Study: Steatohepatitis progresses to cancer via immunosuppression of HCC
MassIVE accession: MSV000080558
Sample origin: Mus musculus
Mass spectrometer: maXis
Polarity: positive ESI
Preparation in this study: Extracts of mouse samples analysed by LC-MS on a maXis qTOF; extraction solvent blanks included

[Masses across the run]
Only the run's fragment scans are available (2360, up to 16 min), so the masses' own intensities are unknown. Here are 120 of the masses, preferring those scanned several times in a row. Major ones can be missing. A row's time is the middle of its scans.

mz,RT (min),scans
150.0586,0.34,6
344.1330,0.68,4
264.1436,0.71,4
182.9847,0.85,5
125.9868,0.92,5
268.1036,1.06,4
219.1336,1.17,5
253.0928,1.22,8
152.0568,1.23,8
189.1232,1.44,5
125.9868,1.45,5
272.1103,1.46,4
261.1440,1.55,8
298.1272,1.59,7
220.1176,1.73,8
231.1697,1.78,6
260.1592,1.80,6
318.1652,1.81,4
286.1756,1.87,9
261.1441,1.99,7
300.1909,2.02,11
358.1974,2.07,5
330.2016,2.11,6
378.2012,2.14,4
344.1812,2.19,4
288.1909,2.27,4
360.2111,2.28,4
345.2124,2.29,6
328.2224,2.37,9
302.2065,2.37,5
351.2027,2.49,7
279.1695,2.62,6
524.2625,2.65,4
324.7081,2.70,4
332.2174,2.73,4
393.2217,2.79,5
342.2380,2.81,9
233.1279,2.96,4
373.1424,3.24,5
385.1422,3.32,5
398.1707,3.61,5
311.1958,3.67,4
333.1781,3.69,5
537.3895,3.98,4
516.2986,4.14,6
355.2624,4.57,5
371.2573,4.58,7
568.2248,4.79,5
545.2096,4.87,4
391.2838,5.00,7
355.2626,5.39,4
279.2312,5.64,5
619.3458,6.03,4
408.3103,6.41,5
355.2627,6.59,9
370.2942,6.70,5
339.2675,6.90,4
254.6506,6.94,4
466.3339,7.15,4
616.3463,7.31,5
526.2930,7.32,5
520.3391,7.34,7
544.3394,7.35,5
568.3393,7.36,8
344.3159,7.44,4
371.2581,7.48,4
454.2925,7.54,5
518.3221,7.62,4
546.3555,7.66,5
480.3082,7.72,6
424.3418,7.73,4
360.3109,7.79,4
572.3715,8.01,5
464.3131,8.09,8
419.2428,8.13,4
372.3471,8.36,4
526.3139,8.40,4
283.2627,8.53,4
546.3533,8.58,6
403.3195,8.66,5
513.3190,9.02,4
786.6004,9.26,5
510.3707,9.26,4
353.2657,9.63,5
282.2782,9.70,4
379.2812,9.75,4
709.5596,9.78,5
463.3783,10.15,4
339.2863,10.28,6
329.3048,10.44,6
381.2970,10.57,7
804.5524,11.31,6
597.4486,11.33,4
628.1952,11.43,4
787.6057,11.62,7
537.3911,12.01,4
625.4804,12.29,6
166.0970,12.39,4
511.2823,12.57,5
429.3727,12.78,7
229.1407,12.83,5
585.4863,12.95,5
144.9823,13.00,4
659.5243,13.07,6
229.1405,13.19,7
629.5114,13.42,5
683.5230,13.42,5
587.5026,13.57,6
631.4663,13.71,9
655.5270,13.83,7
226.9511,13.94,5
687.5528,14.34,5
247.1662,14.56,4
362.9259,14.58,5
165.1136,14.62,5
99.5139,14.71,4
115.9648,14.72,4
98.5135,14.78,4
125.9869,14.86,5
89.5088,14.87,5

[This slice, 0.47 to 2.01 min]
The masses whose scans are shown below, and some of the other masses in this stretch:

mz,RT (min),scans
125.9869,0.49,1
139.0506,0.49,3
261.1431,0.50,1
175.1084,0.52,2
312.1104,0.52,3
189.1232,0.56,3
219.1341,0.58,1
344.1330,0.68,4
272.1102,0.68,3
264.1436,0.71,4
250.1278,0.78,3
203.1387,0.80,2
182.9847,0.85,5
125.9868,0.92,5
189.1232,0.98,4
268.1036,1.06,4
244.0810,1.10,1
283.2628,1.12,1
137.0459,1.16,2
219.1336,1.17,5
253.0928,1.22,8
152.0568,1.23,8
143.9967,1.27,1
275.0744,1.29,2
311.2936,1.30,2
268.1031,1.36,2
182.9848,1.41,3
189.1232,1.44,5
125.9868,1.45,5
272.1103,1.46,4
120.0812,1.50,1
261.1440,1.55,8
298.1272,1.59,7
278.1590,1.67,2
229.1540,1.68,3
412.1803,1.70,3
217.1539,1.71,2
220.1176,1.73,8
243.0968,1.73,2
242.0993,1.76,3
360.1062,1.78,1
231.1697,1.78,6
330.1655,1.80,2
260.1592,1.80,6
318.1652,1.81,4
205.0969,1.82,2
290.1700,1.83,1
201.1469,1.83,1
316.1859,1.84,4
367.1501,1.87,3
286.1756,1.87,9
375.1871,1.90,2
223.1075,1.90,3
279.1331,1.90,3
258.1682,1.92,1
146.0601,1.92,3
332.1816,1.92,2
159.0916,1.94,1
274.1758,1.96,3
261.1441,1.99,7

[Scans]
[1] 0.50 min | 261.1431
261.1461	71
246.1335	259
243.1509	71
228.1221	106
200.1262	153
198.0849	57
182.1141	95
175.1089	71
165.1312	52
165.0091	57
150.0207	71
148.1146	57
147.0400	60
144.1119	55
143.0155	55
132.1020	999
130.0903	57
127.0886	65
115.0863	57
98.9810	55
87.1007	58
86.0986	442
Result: C11H21N2O5+; most likely C11H20N2O5 as [M+H]+. No structure assigned. This scan alone may not settle the call. (p = 0.86).
Possible structures for C11H20N2O5 [M+H]+ (probability): gamma-Glutamylleucine, CC(C)CC(NC(=O)CCC(N)C(=O)O)C(=O)O 0.17; gamma-Glu-Ile, CCC(C)C(NC(=O)CCC(N)C(=O)O)C(=O)O 0.07; 2-[[(4S)-4-amino-4-carboxybutanoyl]amino]hexanoic acid, CCCCC(NC(=O)CCC(N)C(=O)O)C(=O)O 0.04; Glu-Leu, CC(C)CC(NC(=O)C(N)CCC(=O)O)C(=O)O 0.03; none of these 0.69
Peak formulas, by exact mass: 261.1461 C11H21N2O5+ (precursor); 147.0400 C4H7N2O4+; 132.1020 C6H14NO2+; 115.0863 C5H11N2O+

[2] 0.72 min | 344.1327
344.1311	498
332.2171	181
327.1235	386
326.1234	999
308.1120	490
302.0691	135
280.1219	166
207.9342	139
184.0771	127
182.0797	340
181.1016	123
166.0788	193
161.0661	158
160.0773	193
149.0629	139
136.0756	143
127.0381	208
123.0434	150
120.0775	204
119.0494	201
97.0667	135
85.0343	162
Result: Composition C15H22NO8+; not identified further. This scan alone may not settle the call.

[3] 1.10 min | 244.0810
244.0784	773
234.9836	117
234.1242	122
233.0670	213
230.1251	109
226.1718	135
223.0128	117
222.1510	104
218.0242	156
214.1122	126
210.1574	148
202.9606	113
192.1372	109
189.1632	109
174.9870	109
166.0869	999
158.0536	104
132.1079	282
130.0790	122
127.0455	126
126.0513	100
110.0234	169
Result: Low-mass fragments fit 110.0234 C5H4NO2+.

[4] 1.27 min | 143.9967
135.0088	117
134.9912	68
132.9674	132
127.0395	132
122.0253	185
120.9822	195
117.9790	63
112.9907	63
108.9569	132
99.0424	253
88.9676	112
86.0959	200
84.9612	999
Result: Ion formula probably C3H8Cl2NO+. Another ion of the same compound would help confirm this.

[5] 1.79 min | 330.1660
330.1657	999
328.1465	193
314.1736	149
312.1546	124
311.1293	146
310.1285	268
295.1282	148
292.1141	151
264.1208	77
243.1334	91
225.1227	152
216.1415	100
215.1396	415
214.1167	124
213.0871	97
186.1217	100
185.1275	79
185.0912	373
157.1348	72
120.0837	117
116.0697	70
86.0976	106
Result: Ion formula probably C14H24N3O6+. This scan alone may not settle the call.

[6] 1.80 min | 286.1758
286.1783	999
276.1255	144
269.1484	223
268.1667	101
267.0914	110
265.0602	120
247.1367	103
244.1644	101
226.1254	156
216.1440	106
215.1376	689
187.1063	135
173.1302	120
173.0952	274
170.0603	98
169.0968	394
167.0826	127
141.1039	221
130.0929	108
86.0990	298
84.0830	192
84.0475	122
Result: Losses from the precursor: NH3 to 269.1484, C2H2O to 244.1644.

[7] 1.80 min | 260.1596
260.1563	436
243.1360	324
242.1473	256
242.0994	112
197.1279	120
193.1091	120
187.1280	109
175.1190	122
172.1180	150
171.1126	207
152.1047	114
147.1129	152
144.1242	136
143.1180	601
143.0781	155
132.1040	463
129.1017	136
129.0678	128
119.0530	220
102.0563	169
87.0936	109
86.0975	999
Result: C11H22N3O4+; most likely C11H21N3O4 as [M+H]+. No structure assigned.

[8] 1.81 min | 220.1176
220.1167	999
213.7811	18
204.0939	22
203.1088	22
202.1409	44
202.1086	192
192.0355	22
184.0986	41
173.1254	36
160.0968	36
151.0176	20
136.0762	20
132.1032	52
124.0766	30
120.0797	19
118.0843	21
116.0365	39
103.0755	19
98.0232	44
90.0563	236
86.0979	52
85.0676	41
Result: Composition C9H18NO5+; not identified further.

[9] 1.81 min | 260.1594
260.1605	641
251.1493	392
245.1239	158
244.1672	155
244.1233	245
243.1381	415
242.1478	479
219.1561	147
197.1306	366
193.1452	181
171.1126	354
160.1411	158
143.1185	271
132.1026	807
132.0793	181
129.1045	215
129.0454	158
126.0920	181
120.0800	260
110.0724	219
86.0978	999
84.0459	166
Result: Ion formula probably C11H22N3O4+.

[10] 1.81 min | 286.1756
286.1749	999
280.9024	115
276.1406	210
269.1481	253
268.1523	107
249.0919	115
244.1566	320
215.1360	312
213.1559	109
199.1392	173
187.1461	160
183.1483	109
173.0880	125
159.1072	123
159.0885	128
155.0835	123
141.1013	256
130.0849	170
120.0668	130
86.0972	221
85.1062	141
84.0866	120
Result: Composition C13H24N3O4+; not identified further. This scan alone may not settle the call.

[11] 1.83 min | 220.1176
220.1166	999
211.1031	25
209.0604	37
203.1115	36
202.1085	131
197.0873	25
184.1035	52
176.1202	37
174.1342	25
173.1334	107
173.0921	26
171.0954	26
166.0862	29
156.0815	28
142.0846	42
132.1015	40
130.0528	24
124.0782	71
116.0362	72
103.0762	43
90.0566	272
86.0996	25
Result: Composition C9H18NO5+; not identified further.

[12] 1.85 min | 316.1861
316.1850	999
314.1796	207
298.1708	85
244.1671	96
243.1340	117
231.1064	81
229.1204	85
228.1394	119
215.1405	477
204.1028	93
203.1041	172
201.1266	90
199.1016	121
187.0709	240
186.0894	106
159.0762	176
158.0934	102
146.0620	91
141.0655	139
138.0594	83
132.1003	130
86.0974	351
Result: Ion formula probably C14H26N3O5+.

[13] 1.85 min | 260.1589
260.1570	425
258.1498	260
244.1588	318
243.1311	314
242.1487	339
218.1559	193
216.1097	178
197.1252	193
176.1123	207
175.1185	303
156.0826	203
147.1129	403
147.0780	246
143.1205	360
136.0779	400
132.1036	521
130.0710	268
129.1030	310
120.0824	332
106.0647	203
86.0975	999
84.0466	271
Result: Composition C11H22N3O4+; not identified further. This scan alone may not settle the call. Some main peaks are unassigned, so the spectrum may be mixed.

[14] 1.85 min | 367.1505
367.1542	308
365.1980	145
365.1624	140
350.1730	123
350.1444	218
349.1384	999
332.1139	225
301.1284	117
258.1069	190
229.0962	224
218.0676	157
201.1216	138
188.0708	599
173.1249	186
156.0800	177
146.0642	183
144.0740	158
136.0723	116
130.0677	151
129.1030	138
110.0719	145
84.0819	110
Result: C17H23N2O7+; most likely C17H22N2O7 as [M+H]+. No structure assigned. This scan alone may not settle the call. (p = 0.75).
Possible structures for C17H22N2O7 [M+H]+ (probability): 1-beta-D-Glucopyranosyl-L-tryptophan, NC(Cc1cn(C2OC(CO)C(O)C(O)C2O)c2ccccc12)C(=O)O 0.30; none of these 0.70
Peak formulas, by exact mass: 349.1384 C17H21N2O6+; 332.1139 C17H18NO6+; 301.1284 C14H21O7+; 229.0962 C13H13N2O2+; 218.0676 C11H10N2O3+•; 188.0708 C11H10NO2+; 156.0800 C11H10N+

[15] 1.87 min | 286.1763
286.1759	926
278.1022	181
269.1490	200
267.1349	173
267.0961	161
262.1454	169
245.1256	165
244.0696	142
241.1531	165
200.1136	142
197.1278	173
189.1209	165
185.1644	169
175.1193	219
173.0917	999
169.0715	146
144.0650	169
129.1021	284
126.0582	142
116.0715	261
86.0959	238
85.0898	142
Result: Ion formula probably C13H24N3O4+. This scan alone may not settle the call.

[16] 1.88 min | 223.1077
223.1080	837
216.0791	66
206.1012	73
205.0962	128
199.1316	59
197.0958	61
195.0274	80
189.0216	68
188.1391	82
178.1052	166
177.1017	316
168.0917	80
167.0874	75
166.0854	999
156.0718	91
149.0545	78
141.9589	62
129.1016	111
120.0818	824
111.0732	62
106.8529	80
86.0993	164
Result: [M+H]+ of C11H14N2O3; probably Glycyl-phenylalanine, NCC(=O)NC(Cc1ccccc1)C(=O)O or a near isomer. This scan alone may not settle the call. (p = 0.84).
Peak formulas, by exact mass: 223.1080 C11H15N2O3+ (precursor); 205.0962 C11H13N2O2+; 177.1017 C10H13N2O+; 166.0854 C9H12NO2+

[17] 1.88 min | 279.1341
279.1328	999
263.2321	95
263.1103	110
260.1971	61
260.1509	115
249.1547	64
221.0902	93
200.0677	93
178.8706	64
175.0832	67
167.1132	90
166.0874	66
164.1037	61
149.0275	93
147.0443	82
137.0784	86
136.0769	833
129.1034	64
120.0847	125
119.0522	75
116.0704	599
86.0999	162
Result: Ion formula probably C14H19N2O4+.

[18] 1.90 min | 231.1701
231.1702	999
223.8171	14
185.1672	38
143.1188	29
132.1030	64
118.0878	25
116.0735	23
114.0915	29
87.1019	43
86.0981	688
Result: Composition C11H23N2O3+; not identified further. This scan alone may not settle the call.

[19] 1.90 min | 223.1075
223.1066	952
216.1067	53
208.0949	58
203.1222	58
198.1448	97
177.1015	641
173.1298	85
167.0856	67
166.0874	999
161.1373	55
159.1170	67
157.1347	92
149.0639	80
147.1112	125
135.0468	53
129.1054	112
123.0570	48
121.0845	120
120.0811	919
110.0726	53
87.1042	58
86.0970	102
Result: Composition C11H15N2O3+; not identified further. This scan alone may not settle the call. (p = 0.98).
Peak formulas, by exact mass: 223.1066 C11H15N2O3+ (precursor); 177.1015 C10H13N2O+; 120.0811 C8H10N+; 86.0970 C5H12N+

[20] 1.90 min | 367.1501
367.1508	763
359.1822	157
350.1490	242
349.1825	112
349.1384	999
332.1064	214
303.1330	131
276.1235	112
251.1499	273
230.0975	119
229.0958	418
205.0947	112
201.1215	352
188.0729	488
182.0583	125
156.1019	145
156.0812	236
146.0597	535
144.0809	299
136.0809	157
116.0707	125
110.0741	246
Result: Ion formula probably C17H23N2O7+. (p = 0.64).
Possible structures for C17H22N2O7 [M+H]+ (probability): N-(1-Deoxy-1-fructosyl)tryptophan, O=C(O)C(Cc1c[nH]c2ccccc12)NCC1(O)OC(CO)C(O)C1O 0.31; O=C(O)C(Cc1c[nH]c2ccccc12)NCC(=O)C(O)C(O)C(O)CO 0.12; O=C(O)C(CC1=C2C=CC=CC2N=C1)NCC1(O)OCC(O)C(O)C1O 0.05; O=C(O)C(Cc1c[nH]c2ccccc12)NCC1(O)OCC(O)C(O)C1O 0.04; O=C(O)C(Cc1c[nH]c2ccccc12)NC1(CO)OCC(O)C(O)C1O 0.04; none of these 0.44
Peak formulas, by exact mass: 367.1508 C17H23N2O7+ (precursor); 349.1384 C17H21N2O6+; 303.1330 C16H19N2O4+; 276.1235 C15H18NO4+; 251.1499 C14H21NO3+•; 229.0958 C13H13N2O2+; 156.1019 C8H14NO2+; 156.0812 C11H10N+; 146.0597 C9H8NO+; 144.0809 C10H10N+; 116.0707 C5H10NO2+

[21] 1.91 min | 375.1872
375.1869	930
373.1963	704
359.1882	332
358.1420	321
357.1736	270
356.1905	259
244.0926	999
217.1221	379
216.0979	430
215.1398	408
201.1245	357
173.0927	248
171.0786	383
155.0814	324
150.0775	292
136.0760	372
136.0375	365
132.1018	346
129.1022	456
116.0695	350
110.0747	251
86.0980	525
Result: C15H27N4O7+; most likely C15H26N4O7 as [M+H]+. No structure assigned. This scan alone may not settle the call. (p = 0.73).
Peak formulas, by exact mass: 375.1869 C15H27N4O7+ (precursor); 244.0926 C9H14N3O5+; 216.0979 C8H14N3O4+; 215.1398 C10H19N2O3+; 201.1245 C12H15N3+•; 173.0927 C7H13N2O3+; 171.0786 C10H9N3+•; 155.0814 C7H11N2O2+; 150.0775 C8H10N2O+•; 136.0760 C8H10NO+; 136.0375 C5H4N4O+•; 132.1018 C6H14NO2+; 129.1022 C6H13N2O+; 116.0695 C5H10NO2+

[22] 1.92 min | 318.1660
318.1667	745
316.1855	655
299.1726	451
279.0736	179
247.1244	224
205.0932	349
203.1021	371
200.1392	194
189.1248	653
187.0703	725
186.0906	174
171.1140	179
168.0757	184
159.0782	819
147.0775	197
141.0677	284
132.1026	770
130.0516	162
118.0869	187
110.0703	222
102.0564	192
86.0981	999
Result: Ion formula probably C13H24N3O6+.

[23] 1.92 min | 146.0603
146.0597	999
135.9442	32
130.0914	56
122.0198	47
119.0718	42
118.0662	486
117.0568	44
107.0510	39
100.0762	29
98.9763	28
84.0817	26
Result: Composition C9H8NO+; not identified further. This scan alone may not settle the call.

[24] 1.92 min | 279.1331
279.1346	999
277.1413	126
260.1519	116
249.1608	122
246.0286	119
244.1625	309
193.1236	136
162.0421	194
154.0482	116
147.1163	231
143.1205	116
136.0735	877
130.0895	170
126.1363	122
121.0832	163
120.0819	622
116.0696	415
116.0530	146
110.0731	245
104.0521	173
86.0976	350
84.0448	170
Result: Ion formula probably C14H19N2O4+.

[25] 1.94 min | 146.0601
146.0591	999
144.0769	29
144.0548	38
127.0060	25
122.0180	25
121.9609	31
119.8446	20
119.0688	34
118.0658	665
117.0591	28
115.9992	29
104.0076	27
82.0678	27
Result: Composition C9H8NO+; not identified further. This scan alone may not settle the call. (p = 0.98).
Peak formulas, by exact mass: 146.0591 C9H8NO+ (precursor); 118.0658 C8H8N+

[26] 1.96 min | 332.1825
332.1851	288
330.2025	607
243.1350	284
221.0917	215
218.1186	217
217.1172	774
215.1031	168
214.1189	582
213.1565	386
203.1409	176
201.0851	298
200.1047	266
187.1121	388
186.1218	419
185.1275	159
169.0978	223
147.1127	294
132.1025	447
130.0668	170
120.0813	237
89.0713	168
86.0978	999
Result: C14H26N3O6+; most likely C14H25N3O6 as [M+H]+. No structure assigned. This scan alone may not settle the call. (p = 0.86).
Peak formulas, by exact mass: 243.1350 C14H17N3O+•; 221.0917 C11H13N2O3+; 217.1172 C9H17N2O4+; 215.1031 C9H15N2O4+; 214.1189 C9H16N3O3+; 203.1409 C12H17N3+•; 187.1121 C13H15O+; 185.1275 C9H17N2O2+; 169.0978 C8H13N2O2+; 147.1127 C6H15N2O2+; 132.1025 C6H14NO2+; 120.0813 C8H10N+; 89.0713 C3H9N2O+

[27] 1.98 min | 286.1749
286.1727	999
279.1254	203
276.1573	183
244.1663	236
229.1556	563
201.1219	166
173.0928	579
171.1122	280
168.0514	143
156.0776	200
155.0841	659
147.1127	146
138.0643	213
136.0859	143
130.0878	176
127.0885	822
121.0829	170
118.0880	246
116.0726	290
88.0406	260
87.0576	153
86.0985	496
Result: Low-mass fragments fit 147.1127 C6H15N2O2+, 136.0859 C7H10N3+.

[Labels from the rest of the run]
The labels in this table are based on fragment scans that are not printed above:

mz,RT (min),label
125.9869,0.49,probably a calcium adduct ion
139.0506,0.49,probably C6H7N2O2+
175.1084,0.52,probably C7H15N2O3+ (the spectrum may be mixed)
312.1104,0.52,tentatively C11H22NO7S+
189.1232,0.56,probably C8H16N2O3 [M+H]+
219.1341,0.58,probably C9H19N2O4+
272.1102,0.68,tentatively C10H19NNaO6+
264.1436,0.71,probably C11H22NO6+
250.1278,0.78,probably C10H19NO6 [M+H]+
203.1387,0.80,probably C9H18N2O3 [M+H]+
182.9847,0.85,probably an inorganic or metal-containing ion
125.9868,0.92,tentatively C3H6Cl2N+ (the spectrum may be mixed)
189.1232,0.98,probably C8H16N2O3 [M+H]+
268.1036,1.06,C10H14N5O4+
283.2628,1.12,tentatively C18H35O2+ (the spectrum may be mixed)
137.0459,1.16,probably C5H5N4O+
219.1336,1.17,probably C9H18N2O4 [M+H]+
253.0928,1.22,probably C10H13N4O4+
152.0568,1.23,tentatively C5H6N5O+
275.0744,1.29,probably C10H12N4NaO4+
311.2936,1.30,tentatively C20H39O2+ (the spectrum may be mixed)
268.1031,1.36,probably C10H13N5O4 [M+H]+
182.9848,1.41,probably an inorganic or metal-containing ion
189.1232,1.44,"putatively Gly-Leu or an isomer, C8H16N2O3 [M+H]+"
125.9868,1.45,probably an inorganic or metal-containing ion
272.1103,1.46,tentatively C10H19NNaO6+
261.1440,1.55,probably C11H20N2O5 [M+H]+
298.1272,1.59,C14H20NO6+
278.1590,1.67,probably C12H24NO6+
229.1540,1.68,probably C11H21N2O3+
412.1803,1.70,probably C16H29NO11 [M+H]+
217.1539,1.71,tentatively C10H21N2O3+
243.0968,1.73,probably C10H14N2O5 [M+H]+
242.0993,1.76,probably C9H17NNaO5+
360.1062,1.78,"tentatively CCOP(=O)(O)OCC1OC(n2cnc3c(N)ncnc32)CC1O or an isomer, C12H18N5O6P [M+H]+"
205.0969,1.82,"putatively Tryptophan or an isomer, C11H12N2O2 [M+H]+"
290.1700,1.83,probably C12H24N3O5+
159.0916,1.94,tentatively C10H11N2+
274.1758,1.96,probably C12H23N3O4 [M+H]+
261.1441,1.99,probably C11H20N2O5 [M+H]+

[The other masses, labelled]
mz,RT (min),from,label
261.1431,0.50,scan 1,probably C11H20N2O5 [M+H]+
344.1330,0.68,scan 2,probably C15H22NO8+
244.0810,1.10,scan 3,not assigned
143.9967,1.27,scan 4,tentatively C3H8Cl2NO+
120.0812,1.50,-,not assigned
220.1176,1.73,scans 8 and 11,probably C9H18NO5+
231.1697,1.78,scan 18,probably C11H23N2O3+
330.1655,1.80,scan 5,tentatively C14H24N3O6+
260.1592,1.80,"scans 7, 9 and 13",probably C11H21N3O4 [M+H]+
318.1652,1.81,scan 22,tentatively C13H24N3O6+
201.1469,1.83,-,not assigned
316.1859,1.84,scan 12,tentatively C14H26N3O5+
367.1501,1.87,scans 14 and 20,probably C17H22N2O7 [M+H]+
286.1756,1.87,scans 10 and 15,probably C13H24N3O4+
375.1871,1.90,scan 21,probably C15H26N4O7 [M+H]+
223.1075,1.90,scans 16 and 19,"likely Glycyl-phenylalanine or an isomer, C11H14N2O3 [M+H]+"
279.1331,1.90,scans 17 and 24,tentatively C14H19N2O4+
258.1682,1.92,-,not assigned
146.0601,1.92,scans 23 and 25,probably C9H8NO+
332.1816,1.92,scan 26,probably C14H25N3O6 [M+H]+